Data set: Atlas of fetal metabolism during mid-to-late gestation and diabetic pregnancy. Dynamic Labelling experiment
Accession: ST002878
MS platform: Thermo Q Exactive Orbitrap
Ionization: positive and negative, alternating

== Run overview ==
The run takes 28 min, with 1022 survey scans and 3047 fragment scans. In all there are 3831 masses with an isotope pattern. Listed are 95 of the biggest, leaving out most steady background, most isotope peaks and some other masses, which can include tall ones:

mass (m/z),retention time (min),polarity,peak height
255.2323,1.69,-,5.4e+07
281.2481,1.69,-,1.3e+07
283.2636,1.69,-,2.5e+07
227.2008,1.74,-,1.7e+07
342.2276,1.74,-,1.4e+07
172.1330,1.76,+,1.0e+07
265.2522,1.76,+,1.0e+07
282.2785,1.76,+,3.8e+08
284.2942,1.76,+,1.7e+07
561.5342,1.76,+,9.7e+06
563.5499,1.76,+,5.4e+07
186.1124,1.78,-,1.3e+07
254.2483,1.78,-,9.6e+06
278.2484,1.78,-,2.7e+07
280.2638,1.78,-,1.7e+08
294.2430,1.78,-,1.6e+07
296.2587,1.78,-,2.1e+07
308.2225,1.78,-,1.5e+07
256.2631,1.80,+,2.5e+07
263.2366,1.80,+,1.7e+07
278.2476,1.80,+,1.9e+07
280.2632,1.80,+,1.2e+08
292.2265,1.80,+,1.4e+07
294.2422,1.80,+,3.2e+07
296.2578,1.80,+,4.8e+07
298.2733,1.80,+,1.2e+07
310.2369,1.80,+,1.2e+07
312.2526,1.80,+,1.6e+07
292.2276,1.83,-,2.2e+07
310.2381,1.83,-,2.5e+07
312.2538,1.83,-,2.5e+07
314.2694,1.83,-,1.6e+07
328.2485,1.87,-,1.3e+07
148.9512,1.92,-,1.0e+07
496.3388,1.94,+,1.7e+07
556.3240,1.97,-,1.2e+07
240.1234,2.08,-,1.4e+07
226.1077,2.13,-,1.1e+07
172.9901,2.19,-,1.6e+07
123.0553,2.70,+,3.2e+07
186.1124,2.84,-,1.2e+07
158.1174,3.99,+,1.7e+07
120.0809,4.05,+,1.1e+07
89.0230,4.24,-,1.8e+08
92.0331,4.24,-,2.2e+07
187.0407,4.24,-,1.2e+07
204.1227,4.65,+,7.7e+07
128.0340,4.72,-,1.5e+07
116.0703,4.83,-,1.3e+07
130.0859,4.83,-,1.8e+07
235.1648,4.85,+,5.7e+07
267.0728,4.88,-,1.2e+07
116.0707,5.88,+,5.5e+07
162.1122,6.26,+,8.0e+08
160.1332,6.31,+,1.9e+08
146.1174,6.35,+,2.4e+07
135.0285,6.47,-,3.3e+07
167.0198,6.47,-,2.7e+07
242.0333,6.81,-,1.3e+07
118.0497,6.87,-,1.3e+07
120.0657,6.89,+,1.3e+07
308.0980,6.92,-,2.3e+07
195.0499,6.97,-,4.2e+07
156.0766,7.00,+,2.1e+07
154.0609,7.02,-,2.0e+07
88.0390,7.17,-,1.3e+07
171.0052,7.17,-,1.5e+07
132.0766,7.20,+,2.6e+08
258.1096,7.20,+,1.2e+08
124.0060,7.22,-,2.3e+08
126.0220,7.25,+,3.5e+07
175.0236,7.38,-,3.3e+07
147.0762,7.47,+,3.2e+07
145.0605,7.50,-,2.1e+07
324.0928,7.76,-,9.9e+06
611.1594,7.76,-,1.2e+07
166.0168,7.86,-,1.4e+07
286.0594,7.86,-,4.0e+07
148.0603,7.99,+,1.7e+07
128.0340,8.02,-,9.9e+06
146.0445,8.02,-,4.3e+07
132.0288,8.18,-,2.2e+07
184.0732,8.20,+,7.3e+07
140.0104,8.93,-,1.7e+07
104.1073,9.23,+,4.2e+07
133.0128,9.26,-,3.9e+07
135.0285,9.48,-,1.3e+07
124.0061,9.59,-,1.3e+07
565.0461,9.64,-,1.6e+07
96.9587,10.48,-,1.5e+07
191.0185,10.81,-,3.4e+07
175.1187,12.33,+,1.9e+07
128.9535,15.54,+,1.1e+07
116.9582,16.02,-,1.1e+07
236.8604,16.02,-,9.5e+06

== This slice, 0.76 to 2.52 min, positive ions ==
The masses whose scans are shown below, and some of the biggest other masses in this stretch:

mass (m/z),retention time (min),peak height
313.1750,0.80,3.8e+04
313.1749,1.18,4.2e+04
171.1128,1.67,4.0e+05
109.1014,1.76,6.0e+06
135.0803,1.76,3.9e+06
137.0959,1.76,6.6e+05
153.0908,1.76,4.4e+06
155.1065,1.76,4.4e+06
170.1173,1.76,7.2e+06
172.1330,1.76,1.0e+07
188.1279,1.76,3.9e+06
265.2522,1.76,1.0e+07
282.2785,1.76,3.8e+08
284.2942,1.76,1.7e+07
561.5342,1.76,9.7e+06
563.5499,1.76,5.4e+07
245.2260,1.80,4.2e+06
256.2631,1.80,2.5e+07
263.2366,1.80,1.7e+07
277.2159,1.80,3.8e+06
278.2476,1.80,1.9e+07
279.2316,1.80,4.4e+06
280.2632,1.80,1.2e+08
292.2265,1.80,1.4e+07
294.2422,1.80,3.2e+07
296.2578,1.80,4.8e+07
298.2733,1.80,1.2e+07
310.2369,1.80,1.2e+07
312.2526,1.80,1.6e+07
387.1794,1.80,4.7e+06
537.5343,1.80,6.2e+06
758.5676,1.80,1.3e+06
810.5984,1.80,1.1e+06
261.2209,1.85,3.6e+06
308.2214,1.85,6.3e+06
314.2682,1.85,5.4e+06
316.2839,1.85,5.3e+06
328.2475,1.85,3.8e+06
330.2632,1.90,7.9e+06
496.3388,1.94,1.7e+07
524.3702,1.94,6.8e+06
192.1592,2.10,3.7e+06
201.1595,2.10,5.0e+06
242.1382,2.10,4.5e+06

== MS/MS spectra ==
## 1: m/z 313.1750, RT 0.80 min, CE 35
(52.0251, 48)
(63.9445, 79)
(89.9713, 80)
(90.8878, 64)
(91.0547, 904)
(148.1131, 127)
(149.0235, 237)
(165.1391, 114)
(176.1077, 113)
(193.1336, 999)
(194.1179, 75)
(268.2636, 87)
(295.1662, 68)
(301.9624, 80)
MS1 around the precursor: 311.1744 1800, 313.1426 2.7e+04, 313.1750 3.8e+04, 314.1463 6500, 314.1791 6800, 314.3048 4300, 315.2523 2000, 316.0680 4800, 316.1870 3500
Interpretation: Ion C15H25N2O5+; neutral C15H24N2O5, RDBE 5; structure open.
Fragment ions: 91.0547: C7H7+; 148.1131: C10H14N+; 149.0235: C8H5O3+; 165.1391: C10H17N2+; 176.1077: C11H14NO+; 193.1336: C11H17N2O+; 194.1179: C11H16NO2+; 295.1662: C15H23N2O4+ (H2O lost)

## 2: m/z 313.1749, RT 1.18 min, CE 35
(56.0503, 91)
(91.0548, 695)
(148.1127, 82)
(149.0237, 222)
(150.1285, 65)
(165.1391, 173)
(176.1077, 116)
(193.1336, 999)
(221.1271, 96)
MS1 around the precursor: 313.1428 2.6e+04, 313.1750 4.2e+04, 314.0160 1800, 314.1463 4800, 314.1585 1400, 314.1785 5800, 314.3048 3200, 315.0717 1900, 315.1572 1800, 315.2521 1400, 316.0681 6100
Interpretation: Ion C15H25N2O5+; neutral C15H24N2O5, RDBE 5; structure open.
Fragment ions: 56.0503: C3H6N+; 91.0548: C7H7+; 148.1127: C10H14N+; 149.0237: C8H5O3+; 150.1285: C10H16N+; 165.1391: C10H17N2+; 176.1077: C11H14NO+; 193.1336: C11H17N2O+

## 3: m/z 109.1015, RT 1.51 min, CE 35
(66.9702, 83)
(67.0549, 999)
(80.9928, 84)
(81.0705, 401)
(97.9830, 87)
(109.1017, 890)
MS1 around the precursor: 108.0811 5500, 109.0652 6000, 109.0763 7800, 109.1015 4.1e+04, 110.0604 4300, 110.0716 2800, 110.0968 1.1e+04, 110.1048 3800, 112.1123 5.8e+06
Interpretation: C8H13+; most likely C8H14O as [M+H-H2O]+. No structure assigned. A better scan would help confirm this.
Fragment ions: 67.0549: C5H7+ (C3H6 lost); 81.0705: C6H9+ (C2H4 lost); 109.1017: precursor
Possible structures for C8H14O [M+H-H2O]+ (probability): 9% Cyclooctanone, O=C1CCCCCCC1; 91% none of these

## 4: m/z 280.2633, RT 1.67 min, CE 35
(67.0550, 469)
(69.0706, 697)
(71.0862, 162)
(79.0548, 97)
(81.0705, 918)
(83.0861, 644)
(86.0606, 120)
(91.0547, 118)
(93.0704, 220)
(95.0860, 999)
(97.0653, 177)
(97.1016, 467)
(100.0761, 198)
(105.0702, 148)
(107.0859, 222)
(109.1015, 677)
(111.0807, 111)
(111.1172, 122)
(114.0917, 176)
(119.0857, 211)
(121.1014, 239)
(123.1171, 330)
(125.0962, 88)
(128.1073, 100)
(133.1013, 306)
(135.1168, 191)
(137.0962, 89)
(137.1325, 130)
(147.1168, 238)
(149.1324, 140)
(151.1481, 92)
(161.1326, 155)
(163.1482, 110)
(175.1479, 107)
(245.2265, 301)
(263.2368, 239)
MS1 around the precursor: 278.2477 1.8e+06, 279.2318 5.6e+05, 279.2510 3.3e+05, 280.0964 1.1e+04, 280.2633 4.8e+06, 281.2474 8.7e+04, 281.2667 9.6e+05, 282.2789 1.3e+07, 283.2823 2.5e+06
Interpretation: Tentatively the lipid FA 18:2 amide (C18H33NO, [M+H]+).
Fragment ions: 67.0550: C5H7+; 69.0706: C5H9+; 71.0862: C5H11+; 79.0548: C6H7+; 81.0705: C6H9+; 83.0861: C6H11+; 86.0606: C4H8NO+; 91.0547: C7H7+; 93.0704: C7H9+; 95.0860: C7H11+; 97.0653: C6H9O+; 97.1016: C7H13+; 100.0761: C5H10NO+; 105.0702: C8H9+; 107.0859: C8H11+; 109.1015: C8H13+; 111.0807: C7H11O+; 111.1172: C8H15+; 114.0917: C6H12NO+; 119.0857: C9H11+; 121.1014: C9H13+; 123.1171: C9H15+; 125.0962: C8H13O+; 128.1073: C7H14NO+; 133.1013: C10H13+; 135.1168: C10H15+; 137.0962: C9H13O+; 137.1325: C10H17+; 147.1168: C11H15+; 149.1324: C11H17+; 151.1481: C11H19+; 163.1482: C12H19+; 245.2265: C18H29+ (H2O + NH3 lost); 263.2368: C18H31O+ (NH3 lost)

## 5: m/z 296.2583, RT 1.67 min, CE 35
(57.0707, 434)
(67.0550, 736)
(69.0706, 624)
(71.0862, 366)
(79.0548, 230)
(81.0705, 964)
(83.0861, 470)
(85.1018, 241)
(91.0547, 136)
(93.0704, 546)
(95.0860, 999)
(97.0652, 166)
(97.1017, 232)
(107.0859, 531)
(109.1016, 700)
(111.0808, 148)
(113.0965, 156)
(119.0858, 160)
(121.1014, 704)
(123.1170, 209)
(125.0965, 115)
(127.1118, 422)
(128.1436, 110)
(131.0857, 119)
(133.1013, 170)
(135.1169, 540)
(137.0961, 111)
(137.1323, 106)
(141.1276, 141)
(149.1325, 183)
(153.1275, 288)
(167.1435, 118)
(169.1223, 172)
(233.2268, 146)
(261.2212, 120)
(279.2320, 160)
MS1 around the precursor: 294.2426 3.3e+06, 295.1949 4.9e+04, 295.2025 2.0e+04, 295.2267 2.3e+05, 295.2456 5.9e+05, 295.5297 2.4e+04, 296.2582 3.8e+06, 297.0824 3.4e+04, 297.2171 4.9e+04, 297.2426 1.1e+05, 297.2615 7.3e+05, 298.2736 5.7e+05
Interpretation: Ion formula C18H34NO2+; adduct and structure open.
Fragment ions: 57.0707: C4H9+; 67.0550: C5H7+; 69.0706: C5H9+; 71.0862: C5H11+; 79.0548: C6H7+; 81.0705: C6H9+; 83.0861: C6H11+; 85.1018: C6H13+; 91.0547: C7H7+; 93.0704: C7H9+; 95.0860: C7H11+; 97.0652: C6H9O+; 97.1017: C7H13+; 107.0859: C8H11+; 109.1016: C8H13+; 111.0808: C7H11O+; 113.0965: C7H13O+; 119.0858: C9H11+; 121.1014: C9H13+; 123.1170: C9H15+; 125.0965: C8H13O+; 127.1118: C8H15O+; 128.1436: C8H18N+; 131.0857: C10H11+; 133.1013: C10H13+; 135.1169: C10H15+; 137.0961: C9H13O+; 137.1323: C10H17+; 141.1276: C9H17O+; 149.1325: C11H17+; 153.1275: C10H17O+; 167.1435: C11H19O+; 169.1223: C10H17O2+; 233.2268: C17H29+ (CH5NO2 lost); 261.2212: C18H29O+ (H2O + NH3 lost); 279.2320: C18H31O2+ (NH3 lost)

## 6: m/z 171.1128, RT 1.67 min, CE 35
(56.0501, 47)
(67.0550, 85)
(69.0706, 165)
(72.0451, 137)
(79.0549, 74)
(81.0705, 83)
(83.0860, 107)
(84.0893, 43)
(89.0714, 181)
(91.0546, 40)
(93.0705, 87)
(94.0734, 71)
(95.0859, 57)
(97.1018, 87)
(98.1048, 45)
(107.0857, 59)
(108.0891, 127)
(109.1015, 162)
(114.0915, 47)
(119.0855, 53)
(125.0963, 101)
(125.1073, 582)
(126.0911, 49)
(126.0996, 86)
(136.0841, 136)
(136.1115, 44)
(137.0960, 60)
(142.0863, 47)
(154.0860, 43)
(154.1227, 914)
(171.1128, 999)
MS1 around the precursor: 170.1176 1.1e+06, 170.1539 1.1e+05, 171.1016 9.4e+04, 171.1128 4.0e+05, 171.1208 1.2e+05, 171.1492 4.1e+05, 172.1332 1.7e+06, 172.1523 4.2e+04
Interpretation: Tentative composition C8H15N2O2+. The spectrum may be mixed.

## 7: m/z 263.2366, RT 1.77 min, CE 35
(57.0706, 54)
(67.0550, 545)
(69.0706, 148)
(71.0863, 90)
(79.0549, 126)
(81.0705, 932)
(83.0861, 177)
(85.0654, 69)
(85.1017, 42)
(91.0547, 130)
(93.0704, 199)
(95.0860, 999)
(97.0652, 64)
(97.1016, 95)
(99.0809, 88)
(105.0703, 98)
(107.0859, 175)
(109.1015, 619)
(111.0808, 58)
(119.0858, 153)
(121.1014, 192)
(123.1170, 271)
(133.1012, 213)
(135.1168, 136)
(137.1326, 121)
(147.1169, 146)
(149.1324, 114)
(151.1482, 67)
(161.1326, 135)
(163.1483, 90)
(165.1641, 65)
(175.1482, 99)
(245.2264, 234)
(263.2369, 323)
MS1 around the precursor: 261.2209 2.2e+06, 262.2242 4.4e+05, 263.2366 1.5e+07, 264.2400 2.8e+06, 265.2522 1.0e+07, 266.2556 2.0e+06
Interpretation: Appears at about the same time as scan 4, and the two masses fit one molecule, C18H33NO, as [M+H]+ there and [M+H-NH3]+ here. The ion is then C18H31O+.
Fragment ions: 57.0706: C4H9+; 67.0550: C5H7+; 69.0706: C5H9+; 71.0863: C5H11+; 79.0549: C6H7+; 81.0705: C6H9+; 83.0861: C6H11+; 85.0654: C5H9O+; 85.1017: C6H13+; 91.0547: C7H7+; 93.0704: C7H9+; 95.0860: C7H11+; 97.0652: C6H9O+; 97.1016: C7H13+; 99.0809: C6H11O+; 105.0703: C8H9+; 107.0859: C8H11+; 109.1015: C8H13+; 111.0808: C7H11O+; 119.0858: C9H11+; 121.1014: C9H13+; 123.1170: C9H15+; 133.1012: C10H13+; 135.1168: C10H15+; 137.1326: C10H17+; 147.1169: C11H15+; 149.1324: C11H17+; 151.1482: C11H19+; 161.1326: C12H17+; 163.1483: C12H19+; 165.1641: C12H21+ (C6H10O lost); 175.1482: C13H19+ (C5H12O lost); 245.2264: C18H29+ (H2O lost); 263.2369: precursor

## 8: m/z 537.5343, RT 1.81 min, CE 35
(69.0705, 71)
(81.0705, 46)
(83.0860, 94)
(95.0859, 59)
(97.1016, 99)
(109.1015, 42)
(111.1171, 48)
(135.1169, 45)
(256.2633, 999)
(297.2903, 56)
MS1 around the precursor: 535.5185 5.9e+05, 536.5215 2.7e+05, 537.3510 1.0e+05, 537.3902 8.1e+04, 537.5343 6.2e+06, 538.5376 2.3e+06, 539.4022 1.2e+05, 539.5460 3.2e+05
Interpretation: Ion formula C34H69N2O2+; adduct and structure open. Likely class: Fatty Acyls.
Fragment ions: 69.0705: C5H9+; 81.0705: C6H9+; 83.0860: C6H11+; 95.0859: C7H11+; 97.1016: C7H13+; 109.1015: C8H13+; 111.1171: C8H15+; 135.1169: C10H15+; 256.2633: C16H34NO+; 297.2903: C18H37N2O+

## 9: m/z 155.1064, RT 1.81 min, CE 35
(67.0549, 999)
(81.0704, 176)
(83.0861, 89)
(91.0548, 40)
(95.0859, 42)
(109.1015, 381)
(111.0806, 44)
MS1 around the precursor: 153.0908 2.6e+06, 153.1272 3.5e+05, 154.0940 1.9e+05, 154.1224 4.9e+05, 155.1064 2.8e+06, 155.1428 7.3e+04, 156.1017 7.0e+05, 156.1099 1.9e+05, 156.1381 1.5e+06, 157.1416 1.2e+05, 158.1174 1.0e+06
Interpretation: C9H15O2+; most likely C9H14O2 as [M+H]+. No structure assigned.
Fragment ions: 67.0549: C5H7+ (C4H8O2 lost); 81.0704: C6H9+ (C3H6O2 lost); 83.0861: C6H11+ (C3H4O2 lost); 91.0548: C7H7+; 95.0859: C7H11+ (C2H4O2 lost); 109.1015: C8H13+ (CH2O2 lost); 111.0806: C7H11O+ (C2H4O lost)

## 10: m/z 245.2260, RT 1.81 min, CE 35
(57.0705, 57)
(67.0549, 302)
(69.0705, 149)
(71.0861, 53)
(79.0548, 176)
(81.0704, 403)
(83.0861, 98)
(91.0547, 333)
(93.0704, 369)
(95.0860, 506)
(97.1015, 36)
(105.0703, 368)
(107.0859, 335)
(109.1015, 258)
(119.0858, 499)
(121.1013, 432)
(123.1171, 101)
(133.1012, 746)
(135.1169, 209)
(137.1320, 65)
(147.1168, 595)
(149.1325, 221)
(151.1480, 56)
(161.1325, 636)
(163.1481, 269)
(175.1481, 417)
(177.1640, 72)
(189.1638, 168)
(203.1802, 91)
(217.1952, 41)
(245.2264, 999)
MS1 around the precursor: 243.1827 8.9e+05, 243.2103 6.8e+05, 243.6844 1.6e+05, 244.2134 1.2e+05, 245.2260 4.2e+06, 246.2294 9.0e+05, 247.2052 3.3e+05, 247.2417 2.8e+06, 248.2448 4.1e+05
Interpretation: Appears at about the same time as scan 4, which has this ion among its fragments, so it may be a piece broken off in the ion source. From this scan alone: Ion formula C18H29+; adduct and structure open.
Fragment ions: 57.0705: C4H9+; 67.0549: C5H7+; 69.0705: C5H9+; 71.0861: C5H11+; 79.0548: C6H7+; 81.0704: C6H9+; 83.0861: C6H11+; 91.0547: C7H7+; 93.0704: C7H9+; 95.0860: C7H11+; 97.1015: C7H13+; 105.0703: C8H9+; 107.0859: C8H11+; 109.1015: C8H13+; 119.0858: C9H11+; 121.1013: C9H13+; 123.1171: C9H15+; 133.1012: C10H13+; 135.1169: C10H15+; 137.1320: C10H17+; 147.1168: C11H15+ (C7H14 lost); 149.1325: C11H17+ (C7H12 lost); 151.1480: C11H19+ (C7H10 lost); 161.1325: C12H17+ (C6H12 lost); 163.1481: C12H19+ (C6H10 lost); 175.1481: C13H19+ (C5H10 lost); 177.1640: C13H21+ (C5H8 lost); 189.1638: C14H21+ (C4H8 lost); 203.1802: C15H23+ (C3H6 lost); 217.1952: C16H25+ (C2H4 lost); 245.2264: precursor

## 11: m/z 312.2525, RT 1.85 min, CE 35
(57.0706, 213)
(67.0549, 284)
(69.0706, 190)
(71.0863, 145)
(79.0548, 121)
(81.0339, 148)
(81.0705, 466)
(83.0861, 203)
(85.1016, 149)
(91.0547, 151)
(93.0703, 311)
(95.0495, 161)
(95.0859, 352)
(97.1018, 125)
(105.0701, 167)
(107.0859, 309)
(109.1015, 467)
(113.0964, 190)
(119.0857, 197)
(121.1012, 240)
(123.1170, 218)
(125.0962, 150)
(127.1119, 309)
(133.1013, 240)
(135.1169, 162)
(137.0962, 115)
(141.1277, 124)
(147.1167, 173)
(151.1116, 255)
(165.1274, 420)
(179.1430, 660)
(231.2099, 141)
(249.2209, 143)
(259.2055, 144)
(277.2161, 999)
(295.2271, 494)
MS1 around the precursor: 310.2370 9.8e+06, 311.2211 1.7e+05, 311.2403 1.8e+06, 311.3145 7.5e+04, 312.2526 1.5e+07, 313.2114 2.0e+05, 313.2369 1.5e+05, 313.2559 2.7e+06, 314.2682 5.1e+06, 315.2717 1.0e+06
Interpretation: Ion formula C18H34NO3+; adduct and structure open.
Fragment ions: 57.0706: C4H9+; 67.0549: C5H7+; 69.0706: C5H9+; 71.0863: C5H11+; 79.0548: C6H7+; 81.0339: C5H5O+; 81.0705: C6H9+; 83.0861: C6H11+; 85.1016: C6H13+; 91.0547: C7H7+; 93.0703: C7H9+; 95.0495: C6H7O+; 95.0859: C7H11+; 97.1018: C7H13+; 105.0701: C8H9+; 107.0859: C8H11+; 109.1015: C8H13+; 113.0964: C7H13O+; 119.0857: C9H11+; 121.1012: C9H13+; 123.1170: C9H15+; 125.0962: C8H13O+; 127.1119: C8H15O+; 133.1013: C10H13+; 135.1169: C10H15+; 137.0962: C9H13O+; 141.1277: C9H17O+; 147.1167: C11H15+; 151.1116: C10H15O+; 165.1274: C11H17O+; 179.1430: C12H19O+; 231.2099: C17H27+; 249.2209: C17H29O+ (CH5NO2 lost); 259.2055: C18H27O+ (2 H2O + NH3 lost); 277.2161: C18H29O2+ (H2O + NH3 lost); 295.2271: C18H31O3+ (NH3 lost)

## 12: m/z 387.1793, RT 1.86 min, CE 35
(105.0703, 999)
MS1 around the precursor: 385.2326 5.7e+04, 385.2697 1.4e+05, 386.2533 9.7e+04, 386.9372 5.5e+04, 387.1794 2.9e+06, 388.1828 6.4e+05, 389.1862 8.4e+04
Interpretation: Ion formula C22H27O6+; adduct and structure open.
Fragment ions: 105.0703: C8H9+

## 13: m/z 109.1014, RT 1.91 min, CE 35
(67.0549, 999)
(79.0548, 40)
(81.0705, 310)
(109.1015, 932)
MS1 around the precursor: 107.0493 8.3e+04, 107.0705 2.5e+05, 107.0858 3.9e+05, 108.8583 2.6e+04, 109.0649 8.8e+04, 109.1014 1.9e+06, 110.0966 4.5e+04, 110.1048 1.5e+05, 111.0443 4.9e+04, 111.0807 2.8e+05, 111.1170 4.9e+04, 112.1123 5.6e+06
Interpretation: This mass peaks at the same time as that of scan 4, whose fragments include this mass, so it may be a piece broken off in the ion source. From this scan alone: Ion formula C8H13+; adduct and structure open.
Fragment ions: 67.0549: C5H7+ (C3H6 lost); 79.0548: C6H7+ (C2H6 lost); 81.0705: C6H9+ (C2H4 lost); 109.1015: precursor

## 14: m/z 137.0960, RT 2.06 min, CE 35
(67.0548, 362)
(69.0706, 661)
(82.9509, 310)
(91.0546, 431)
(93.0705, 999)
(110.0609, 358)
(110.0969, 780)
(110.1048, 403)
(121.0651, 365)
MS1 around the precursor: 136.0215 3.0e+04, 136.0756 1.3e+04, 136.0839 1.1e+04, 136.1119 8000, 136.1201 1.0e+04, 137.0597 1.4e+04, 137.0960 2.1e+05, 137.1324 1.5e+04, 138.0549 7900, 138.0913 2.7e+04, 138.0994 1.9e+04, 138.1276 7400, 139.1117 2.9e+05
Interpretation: This mass peaks at the same time as that of scan 5, which has this ion among its fragments, so it may be a piece broken off in the ion source. Going by this scan only: Ion formula C9H13O+; adduct and structure open.
Fragment ions: 67.0548: C5H7+ (C4H6O lost); 69.0706: C5H9+ (C4H4O lost); 91.0546: C7H7+ (C2H6O lost); 93.0705: C7H9+ (C2H4O lost); 121.0651: C8H9O+ (CH4 lost)

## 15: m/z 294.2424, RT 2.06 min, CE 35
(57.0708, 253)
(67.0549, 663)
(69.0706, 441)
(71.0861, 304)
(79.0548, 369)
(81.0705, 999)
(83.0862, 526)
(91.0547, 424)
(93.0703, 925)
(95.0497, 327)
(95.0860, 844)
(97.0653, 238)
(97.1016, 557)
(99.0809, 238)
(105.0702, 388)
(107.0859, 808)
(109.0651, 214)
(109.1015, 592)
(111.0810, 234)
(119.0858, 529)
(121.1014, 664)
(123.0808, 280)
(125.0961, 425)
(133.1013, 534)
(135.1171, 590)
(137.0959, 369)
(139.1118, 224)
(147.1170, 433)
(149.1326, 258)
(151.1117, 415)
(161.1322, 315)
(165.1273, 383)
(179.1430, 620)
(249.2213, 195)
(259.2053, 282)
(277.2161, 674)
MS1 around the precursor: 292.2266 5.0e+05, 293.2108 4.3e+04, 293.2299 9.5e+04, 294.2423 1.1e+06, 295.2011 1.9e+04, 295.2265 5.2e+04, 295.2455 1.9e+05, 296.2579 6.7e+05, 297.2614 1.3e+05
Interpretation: Ion formula C18H32NO2+; adduct and structure open.
Fragment ions: 57.0708: C4H9+; 67.0549: C5H7+; 69.0706: C5H9+; 71.0861: C5H11+; 79.0548: C6H7+; 81.0705: C6H9+; 83.0862: C6H11+; 91.0547: C7H7+; 93.0703: C7H9+; 95.0497: C6H7O+; 95.0860: C7H11+; 97.0653: C6H9O+; 97.1016: C7H13+; 99.0809: C6H11O+; 105.0702: C8H9+; 107.0859: C8H11+; 109.0651: C7H9O+; 109.1015: C8H13+; 111.0810: C7H11O+; 119.0858: C9H11+; 121.1014: C9H13+; 123.0808: C8H11O+; 125.0961: C8H13O+; 133.1013: C10H13+; 135.1171: C10H15+; 137.0959: C9H13O+; 139.1118: C9H15O+; 147.1170: C11H15+; 149.1326: C11H17+; 151.1117: C10H15O+; 161.1322: C12H17+; 165.1273: C11H17O+; 179.1430: C12H19O+; 249.2213: C17H29O+ (CH3NO lost); 259.2053: C18H27O+ (H2O + NH3 lost); 277.2161: C18H29O2+ (NH3 lost)

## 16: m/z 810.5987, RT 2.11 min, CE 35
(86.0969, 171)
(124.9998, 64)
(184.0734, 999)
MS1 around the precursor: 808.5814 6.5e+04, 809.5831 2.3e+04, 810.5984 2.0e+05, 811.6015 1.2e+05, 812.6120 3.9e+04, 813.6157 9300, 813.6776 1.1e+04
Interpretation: Level 3: PC 38:4 | C46H84NO8P | [M+H]+. Sum composition; the individual chains are not resolved.
Fragment ions: 86.0969: C5H12N+; 124.9998: C2H6O4P+; 184.0734: C5H15NO4P+

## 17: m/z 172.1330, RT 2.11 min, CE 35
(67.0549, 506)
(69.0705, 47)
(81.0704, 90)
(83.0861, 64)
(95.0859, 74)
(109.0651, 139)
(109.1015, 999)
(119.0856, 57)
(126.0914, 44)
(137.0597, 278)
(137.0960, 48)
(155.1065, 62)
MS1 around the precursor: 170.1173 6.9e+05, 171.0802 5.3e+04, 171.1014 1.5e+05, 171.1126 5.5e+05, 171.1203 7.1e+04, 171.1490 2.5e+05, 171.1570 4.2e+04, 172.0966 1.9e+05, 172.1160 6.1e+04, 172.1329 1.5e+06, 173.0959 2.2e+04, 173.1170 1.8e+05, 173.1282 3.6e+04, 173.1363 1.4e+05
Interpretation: This mass peaks at the same time as that of scan 9, and the two masses fit one molecule, C9H14O2, as [M+H]+ there and [M+NH4]+ here. The ion is then C9H18NO2+.
Fragment ions: 67.0549: C5H7+; 69.0705: C5H9+; 81.0704: C6H9+ (C3H9NO2 lost); 83.0861: C6H11+ (C3H7NO2 lost); 95.0859: C7H11+ (C2H7NO2 lost); 109.0651: C7H9O+; 109.1015: C8H13+ (CH5NO2 lost); 119.0856: C9H11+ (2 H2O + NH3 lost); 137.0960: C9H13O+ (H2O + NH3 lost); 155.1065: C9H15O2+ (NH3 lost)

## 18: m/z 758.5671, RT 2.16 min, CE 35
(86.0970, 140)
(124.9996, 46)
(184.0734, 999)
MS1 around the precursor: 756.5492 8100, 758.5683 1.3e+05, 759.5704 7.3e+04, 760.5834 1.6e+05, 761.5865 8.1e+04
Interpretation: Fragments are those of a phosphatidylcholine. Mass fits PC 34:2, C42H80NO8P, as [M+H]+. Only the total of carbons and double bonds is known.
Fragment ions: 86.0970: C5H12N+; 124.9996: C2H6O4P+; 184.0734: C5H15NO4P+

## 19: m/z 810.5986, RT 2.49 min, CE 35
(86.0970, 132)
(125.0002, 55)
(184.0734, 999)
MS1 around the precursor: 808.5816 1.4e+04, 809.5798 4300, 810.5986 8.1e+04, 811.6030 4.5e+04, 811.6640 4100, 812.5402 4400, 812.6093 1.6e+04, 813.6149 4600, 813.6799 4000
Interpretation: Fragments are those of a phosphatidylcholine. Mass fits PC 38:4, C46H84NO8P, as [M+H]+.
Fragment ions: 86.0970: C5H12N+; 125.0002: C2H6O4P+; 184.0734: C5H15NO4P+

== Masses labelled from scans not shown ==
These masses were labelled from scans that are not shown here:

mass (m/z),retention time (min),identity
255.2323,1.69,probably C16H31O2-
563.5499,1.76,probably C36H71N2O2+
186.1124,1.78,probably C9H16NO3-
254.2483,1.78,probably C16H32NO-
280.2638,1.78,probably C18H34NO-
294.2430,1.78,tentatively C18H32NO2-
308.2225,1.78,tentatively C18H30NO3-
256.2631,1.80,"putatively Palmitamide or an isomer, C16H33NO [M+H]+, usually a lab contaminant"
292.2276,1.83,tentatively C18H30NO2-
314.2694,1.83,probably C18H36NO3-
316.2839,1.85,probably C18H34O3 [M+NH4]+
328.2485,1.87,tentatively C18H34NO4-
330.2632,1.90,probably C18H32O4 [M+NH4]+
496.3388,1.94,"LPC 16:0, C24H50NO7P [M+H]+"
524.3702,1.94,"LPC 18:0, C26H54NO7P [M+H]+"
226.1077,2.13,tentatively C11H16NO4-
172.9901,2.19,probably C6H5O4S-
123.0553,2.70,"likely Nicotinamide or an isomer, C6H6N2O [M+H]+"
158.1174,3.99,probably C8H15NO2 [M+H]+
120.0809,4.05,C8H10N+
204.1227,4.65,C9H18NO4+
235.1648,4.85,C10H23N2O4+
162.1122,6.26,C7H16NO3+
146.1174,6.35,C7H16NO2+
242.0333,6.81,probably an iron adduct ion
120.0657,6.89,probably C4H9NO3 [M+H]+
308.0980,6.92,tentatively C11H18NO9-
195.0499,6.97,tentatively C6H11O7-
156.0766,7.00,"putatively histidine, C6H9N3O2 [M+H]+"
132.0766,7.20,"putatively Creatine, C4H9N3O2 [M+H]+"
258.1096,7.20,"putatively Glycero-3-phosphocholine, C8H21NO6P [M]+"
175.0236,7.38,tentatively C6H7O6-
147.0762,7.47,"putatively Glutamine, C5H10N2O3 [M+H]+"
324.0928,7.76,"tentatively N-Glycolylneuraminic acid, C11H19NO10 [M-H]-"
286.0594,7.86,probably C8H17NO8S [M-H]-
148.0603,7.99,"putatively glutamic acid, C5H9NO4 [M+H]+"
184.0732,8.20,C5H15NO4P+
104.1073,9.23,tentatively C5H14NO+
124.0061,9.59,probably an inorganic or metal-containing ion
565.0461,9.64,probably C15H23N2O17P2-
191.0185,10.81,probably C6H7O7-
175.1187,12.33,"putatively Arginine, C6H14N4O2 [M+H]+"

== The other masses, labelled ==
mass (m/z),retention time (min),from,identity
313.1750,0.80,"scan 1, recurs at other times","C15H25N2O5+ (perhaps background, or a peak's tail)"
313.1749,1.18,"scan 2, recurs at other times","C15H25N2O5+ (perhaps background, or a peak's tail)"
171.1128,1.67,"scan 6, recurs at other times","tentatively C8H15N2O2+ (the spectrum may be mixed) (perhaps background, or a peak's tail)"
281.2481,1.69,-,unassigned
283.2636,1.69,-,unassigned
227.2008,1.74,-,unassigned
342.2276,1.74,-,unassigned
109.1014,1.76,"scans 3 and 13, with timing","C8H13+, probably an in-source fragment of the molecule that gives 280.2632 (tentatively FA 18:2 amide)"
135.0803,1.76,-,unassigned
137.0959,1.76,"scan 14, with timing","C9H13O+, probably an in-source fragment of the molecule that gives 312.2526 (C18H34NO3+)"
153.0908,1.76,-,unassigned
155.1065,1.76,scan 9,probably C9H14O2 [M+H]+
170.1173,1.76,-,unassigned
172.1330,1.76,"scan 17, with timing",probably [M+NH4]+ of the molecule that gives 155.1065 (C9H14O2)
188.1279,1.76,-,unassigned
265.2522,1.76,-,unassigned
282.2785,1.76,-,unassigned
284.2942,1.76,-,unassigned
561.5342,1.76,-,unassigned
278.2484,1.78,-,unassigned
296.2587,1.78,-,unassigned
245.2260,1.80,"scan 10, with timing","C18H29+, probably an in-source fragment of the molecule that gives 280.2632 (tentatively FA 18:2 amide)"
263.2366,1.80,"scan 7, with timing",probably [M+H-NH3]+ of the molecule that gives 280.2632 (tentatively FA 18:2 amide)
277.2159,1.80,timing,probably an in-source fragment of the molecule that gives 312.2526 (C18H34NO3+)
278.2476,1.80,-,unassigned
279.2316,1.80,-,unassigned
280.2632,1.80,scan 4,"tentatively FA 18:2 amide, C18H33NO [M+H]+"
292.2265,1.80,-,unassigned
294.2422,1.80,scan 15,C18H32NO2+
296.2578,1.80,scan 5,C18H34NO2+
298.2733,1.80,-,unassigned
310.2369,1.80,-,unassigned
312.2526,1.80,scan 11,C18H34NO3+
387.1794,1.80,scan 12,C22H27O6+
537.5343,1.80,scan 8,C34H69N2O2+
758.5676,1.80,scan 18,"PC 34:2, C42H80NO8P [M+H]+"
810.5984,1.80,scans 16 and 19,"PC 38:4, C46H84NO8P [M+H]+"
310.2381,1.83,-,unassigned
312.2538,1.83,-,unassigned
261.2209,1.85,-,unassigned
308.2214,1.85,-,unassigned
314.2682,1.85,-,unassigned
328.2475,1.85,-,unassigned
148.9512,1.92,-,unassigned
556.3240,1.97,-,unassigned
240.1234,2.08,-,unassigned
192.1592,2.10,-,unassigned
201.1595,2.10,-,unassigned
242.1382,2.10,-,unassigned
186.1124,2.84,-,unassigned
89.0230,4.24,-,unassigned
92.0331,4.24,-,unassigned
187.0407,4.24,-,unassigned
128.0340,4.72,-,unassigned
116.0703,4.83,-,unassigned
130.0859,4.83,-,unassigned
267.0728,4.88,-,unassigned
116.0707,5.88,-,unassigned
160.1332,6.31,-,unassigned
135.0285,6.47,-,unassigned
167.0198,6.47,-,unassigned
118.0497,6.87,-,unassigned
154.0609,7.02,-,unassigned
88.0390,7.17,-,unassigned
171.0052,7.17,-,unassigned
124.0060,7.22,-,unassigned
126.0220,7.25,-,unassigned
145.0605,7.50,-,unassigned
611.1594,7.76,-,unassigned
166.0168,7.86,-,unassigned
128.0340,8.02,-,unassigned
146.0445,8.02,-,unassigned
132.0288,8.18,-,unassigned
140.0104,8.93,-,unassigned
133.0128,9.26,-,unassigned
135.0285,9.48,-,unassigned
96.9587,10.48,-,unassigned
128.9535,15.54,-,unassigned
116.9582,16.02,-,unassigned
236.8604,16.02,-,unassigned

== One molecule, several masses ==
- At 1.76 min, 2 masses probably come from one molecule, C9H14O2: 155.1065 [M+H]+ and 172.1330 [M+NH4]+.
- At 1.80 min, 4 masses probably come from one molecule, tentatively FA 18:2 amide (C18H33NO): 280.2632 [M+H]+, 263.2366 [M+H-NH3]+, 109.1014 fragment and 245.2260 fragment.